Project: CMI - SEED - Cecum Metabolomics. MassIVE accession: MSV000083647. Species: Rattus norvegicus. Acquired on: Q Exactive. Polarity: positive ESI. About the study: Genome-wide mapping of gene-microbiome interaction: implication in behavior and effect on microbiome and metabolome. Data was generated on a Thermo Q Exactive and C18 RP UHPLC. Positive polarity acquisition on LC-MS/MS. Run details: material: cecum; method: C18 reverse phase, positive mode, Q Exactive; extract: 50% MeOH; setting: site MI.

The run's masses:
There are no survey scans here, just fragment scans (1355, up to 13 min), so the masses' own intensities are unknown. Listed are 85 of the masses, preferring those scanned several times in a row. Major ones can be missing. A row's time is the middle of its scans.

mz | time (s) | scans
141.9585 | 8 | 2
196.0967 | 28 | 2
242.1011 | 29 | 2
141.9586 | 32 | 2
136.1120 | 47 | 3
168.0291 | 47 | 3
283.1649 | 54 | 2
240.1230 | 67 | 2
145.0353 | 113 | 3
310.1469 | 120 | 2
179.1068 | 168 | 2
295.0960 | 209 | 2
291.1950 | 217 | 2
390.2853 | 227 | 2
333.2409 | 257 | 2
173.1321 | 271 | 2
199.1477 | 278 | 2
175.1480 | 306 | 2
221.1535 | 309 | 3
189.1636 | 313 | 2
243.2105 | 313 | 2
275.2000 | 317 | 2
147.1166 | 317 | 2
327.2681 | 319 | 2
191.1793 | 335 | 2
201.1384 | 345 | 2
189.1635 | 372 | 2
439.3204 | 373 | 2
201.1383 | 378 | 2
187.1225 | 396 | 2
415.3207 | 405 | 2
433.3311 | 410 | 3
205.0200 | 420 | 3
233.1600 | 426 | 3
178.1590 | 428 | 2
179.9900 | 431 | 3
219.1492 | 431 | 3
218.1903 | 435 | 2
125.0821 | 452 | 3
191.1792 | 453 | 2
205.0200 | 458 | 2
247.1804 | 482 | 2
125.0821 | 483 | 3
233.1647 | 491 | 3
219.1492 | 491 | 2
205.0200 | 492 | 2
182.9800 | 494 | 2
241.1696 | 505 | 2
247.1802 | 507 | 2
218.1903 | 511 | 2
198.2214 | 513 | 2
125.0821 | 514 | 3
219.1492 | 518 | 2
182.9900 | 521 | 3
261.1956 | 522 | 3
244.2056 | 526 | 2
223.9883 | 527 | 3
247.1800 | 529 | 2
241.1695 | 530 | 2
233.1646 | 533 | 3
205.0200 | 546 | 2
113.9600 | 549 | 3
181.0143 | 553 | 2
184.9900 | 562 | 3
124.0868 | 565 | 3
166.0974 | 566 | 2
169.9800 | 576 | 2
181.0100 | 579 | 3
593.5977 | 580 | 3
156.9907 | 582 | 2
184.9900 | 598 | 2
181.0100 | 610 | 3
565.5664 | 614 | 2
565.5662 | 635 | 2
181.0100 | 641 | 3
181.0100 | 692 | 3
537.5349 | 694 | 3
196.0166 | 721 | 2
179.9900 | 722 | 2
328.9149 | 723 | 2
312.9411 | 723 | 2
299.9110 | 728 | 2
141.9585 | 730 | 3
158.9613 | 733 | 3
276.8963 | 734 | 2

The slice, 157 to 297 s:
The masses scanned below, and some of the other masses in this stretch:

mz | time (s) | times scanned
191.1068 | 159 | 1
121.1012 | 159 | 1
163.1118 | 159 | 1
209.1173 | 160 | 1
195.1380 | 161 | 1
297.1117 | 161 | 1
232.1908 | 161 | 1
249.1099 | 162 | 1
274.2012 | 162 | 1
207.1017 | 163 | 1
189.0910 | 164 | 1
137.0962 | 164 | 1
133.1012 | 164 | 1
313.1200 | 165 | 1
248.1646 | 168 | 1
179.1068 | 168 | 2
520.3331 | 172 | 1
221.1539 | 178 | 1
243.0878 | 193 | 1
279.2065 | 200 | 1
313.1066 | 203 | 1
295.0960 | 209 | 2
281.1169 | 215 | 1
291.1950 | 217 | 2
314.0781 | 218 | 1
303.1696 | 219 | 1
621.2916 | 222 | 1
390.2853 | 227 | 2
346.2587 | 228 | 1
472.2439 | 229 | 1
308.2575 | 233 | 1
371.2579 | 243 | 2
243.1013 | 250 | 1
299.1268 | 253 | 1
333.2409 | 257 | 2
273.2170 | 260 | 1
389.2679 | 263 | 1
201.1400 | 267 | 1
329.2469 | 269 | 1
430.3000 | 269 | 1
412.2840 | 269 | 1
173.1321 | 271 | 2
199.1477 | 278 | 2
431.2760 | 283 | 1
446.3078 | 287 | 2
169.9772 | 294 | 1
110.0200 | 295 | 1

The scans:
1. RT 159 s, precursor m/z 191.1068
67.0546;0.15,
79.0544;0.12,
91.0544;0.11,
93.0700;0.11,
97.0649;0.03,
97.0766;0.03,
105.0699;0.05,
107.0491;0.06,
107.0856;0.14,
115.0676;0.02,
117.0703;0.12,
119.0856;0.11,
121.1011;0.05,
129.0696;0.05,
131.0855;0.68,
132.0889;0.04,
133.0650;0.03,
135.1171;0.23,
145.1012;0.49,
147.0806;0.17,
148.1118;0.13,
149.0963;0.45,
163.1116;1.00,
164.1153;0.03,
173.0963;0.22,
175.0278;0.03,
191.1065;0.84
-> The ion is C12H15O2+.

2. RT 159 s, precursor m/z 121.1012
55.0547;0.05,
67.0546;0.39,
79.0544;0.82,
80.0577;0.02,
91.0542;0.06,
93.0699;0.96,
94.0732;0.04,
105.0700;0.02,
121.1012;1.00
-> The ion is C9H13+.

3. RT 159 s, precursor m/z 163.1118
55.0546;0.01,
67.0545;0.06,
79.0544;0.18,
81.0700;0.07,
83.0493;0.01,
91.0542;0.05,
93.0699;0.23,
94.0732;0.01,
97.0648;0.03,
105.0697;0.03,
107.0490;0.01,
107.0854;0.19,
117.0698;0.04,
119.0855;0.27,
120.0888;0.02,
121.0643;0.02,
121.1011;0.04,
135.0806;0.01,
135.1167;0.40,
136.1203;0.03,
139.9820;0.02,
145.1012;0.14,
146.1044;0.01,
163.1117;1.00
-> The ion is C11H15O+.

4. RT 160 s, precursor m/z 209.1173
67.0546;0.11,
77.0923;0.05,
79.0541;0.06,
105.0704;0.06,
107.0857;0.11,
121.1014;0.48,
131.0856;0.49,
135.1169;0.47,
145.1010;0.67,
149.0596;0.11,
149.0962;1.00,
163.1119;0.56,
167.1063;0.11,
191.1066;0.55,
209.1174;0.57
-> Peaks explained: 163.1119 C11H15O+, 149.0962 C10H13O+, 145.1010 C11H13+. [M+H-H2O]+ of C12H18O4; a weak lead is 12-hydroxyjasmonic acid, O=C(O)CC1CCC(=O)C1CC=CCCO or something close to it.
Ranked candidates for C12H18O4 [M+H-H2O]+: 12-hydroxyjasmonic acid, O=C(O)CC1CCC(=O)C1CC=CCCO, p=22% | 4'-hydroxyjasmonic acid, CC(O)C=CCC1C(=O)CCC1CC(=O)O, p=6% | not listed, p=72%

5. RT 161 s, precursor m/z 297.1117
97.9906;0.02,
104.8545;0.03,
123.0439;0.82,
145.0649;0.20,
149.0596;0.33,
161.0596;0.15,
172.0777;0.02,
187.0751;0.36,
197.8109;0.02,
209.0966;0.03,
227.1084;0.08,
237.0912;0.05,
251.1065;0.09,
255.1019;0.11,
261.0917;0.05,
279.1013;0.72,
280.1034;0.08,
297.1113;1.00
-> Fragment formulas: 279.1013 C18H15O3+, 187.0751 C12H11O2+, 161.0596 C10H9O2+, 149.0596 C9H9O2+, 145.0649 C10H9O+, 123.0439 C7H7O2+. The ion is C18H17O4+.

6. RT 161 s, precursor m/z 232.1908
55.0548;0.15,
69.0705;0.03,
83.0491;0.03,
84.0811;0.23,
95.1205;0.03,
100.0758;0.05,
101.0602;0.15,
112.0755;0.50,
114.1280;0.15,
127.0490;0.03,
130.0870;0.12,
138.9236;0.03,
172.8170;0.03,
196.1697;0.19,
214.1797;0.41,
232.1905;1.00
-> Peaks explained: 214.1797 C12H24NO2+, 112.0755 C6H10NO+. Ion C12H26NO3+, likely [M+H]+ of C12H25NO3; structure open.

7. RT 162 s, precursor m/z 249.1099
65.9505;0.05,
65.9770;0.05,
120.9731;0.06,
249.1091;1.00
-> Tentative composition C12H18NaO4+. This ion alone may not settle the call.

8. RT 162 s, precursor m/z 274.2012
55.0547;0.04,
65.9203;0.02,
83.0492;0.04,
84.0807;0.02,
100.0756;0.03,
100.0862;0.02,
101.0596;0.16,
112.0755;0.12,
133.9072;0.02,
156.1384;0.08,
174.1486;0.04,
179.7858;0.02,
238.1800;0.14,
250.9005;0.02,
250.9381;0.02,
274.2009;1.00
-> Ion C14H28NO4+, likely [M+H]+ of C14H27NO4; structure open. Likely class: Fatty Acyls.
Ranked candidates for C14H27NO4 [M+H]+: O=C(O)CCCCCCCCNCCCCC(=O)O (in silico), p=16% | not listed, p=84%

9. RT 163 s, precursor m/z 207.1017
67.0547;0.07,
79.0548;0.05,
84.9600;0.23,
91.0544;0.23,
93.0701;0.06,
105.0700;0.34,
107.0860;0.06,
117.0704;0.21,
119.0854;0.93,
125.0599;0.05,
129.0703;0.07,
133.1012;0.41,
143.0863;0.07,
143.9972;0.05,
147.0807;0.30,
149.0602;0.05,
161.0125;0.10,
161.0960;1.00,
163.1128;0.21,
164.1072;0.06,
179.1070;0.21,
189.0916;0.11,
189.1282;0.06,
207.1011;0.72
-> Assigned product ions: 161.0960 C11H13O+, 119.0854 C9H11+. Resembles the [M+H]+ spectrum of 2-Methyl-3-methoxy-4-phenylbutyric acid (COC(Cc1ccccc1)C(C)C(=O)O, m/z 209.1172); the precursor differs by -H2. That gives C12H14O3 ([M+H]+). The scaffold is a hypothesis.

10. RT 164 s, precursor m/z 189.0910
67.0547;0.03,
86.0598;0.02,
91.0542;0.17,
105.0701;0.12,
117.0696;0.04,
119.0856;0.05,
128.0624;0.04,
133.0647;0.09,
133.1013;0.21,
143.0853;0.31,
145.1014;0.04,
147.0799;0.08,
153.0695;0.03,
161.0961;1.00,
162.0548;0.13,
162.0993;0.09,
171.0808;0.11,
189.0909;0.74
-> Elutes with scan 9, and the two masses fit one molecule, C12H14O3, as [M+H]+ there and [M+H-H2O]+ here. So this ion is probably C12H13O2+.

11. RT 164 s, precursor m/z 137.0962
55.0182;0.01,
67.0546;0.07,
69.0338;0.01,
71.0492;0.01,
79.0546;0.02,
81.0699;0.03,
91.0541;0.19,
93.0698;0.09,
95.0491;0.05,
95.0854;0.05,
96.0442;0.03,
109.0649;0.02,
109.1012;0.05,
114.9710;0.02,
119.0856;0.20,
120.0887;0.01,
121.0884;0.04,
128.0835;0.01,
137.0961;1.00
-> The ion is C9H13O+.

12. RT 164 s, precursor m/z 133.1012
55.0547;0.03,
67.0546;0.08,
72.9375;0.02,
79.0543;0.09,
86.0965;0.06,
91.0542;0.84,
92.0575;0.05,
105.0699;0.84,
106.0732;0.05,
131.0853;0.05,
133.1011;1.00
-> Fragments: 105.0699 C8H9+, 91.0542 C7H7+, 79.0543 C6H7+. The ion is C10H13+.

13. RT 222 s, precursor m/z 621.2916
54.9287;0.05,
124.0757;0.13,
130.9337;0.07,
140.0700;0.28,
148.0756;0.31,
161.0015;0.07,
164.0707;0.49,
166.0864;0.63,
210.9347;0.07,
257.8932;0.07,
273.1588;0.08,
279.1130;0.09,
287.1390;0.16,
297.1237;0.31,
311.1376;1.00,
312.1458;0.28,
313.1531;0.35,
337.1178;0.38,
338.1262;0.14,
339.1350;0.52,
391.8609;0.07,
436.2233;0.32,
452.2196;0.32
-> Ion C33H41N4O8+, likely [M+H]+ of C33H40N4O8; structure open. Likely class: Tetrapyrroles and derivatives.

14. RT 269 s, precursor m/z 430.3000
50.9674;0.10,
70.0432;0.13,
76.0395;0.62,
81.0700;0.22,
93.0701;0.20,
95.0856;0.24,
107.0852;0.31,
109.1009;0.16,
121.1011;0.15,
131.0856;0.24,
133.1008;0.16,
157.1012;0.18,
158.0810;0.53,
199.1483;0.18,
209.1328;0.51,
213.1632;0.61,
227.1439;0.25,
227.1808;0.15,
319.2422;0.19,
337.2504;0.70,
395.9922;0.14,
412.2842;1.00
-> Fragments with one fitting formula: 158.0810 C7H12NO3+, 131.0856 C10H11+, 107.0852 C8H11+, 95.0856 C7H11+, 76.0395 C2H6NO2+.

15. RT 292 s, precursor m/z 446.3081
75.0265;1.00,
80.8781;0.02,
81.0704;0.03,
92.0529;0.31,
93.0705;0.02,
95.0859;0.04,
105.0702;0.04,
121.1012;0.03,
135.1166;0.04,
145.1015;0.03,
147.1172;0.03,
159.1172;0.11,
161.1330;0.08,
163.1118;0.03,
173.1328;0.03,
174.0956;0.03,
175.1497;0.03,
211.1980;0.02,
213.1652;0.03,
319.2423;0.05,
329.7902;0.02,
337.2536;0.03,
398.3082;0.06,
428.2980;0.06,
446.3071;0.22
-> Tentative composition C27H44NO2S+.
Ranked candidates: CSCCNC(=O)CCC(C)C1CCC2C3C(O)C(O)C4CC(O)CCC4(C)C3CCC12C as [M+H-2H2O]+, p=17% | CSCCNC(=O)CCC(C)C1CCC2C3C(O)CC4CC(=O)CCC4(C)C3CCC12C as [M+H-H2O]+ (in silico), p=6% | not listed, p=77%

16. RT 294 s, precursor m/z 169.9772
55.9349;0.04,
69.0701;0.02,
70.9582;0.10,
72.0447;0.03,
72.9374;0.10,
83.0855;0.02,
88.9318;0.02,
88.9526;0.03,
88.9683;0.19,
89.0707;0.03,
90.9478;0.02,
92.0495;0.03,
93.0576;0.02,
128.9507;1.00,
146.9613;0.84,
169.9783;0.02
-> Likely inorganic or metal-containing ion.

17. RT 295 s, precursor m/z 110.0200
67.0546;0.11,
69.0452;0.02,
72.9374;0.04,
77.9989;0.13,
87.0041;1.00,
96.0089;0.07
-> Likely inorganic or metal-containing ion. A better scan would help confirm this.

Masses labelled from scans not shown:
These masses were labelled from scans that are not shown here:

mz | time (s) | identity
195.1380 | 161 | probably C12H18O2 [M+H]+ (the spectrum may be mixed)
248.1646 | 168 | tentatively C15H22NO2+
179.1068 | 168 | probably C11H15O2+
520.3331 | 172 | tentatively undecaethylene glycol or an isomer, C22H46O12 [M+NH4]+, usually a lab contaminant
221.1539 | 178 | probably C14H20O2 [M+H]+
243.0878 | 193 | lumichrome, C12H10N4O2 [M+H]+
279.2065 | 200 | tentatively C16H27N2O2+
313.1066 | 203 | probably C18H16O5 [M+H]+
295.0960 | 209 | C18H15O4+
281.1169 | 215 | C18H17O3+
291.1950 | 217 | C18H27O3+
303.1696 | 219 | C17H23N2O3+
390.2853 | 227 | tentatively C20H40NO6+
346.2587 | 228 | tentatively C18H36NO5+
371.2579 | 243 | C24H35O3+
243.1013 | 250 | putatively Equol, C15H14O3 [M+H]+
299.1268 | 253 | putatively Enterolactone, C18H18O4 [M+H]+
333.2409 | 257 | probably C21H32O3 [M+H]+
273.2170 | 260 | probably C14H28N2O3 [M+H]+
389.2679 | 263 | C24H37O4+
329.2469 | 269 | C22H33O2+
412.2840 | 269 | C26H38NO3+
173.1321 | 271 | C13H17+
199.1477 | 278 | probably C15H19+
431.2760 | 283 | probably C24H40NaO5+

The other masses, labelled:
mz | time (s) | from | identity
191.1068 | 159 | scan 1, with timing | probably [M+H-2H2O]+ of the molecule that gives 209.1173 (tentatively 12-hydroxyjasmonic acid or an isomer)
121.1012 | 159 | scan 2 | C9H13+
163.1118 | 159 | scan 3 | C11H15O+
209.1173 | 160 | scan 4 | tentatively 12-hydroxyjasmonic acid or an isomer, C12H18O4 [M+H-H2O]+
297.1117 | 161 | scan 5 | C18H17O4+
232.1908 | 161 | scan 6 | probably C12H25NO3 [M+H]+
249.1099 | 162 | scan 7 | tentatively C12H18NaO4+
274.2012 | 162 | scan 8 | probably C14H27NO4 [M+H]+
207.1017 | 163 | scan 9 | probably C12H14O3 [M+H]+
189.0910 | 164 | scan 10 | C12H13O2+
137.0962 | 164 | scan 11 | C9H13O+
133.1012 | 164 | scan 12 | C10H13+
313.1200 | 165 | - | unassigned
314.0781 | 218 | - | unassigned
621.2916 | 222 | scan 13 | probably C33H40N4O8 [M+H]+
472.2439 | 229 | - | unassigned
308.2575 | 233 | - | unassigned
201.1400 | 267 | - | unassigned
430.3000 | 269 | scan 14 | unassigned
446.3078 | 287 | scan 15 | tentatively C27H44NO2S+
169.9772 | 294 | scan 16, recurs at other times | probably an inorganic or metal-containing ion (perhaps background, or a peak's tail)
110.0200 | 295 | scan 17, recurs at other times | probably an inorganic or metal-containing ion (perhaps background, or a peak's tail)

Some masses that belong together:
- At 160 s, 2 masses probably come from one molecule, tentatively 12-hydroxyjasmonic acid or an isomer (C12H18O4): 209.1173 [M+H-H2O]+ and 191.1068 [M+H-2H2O]+.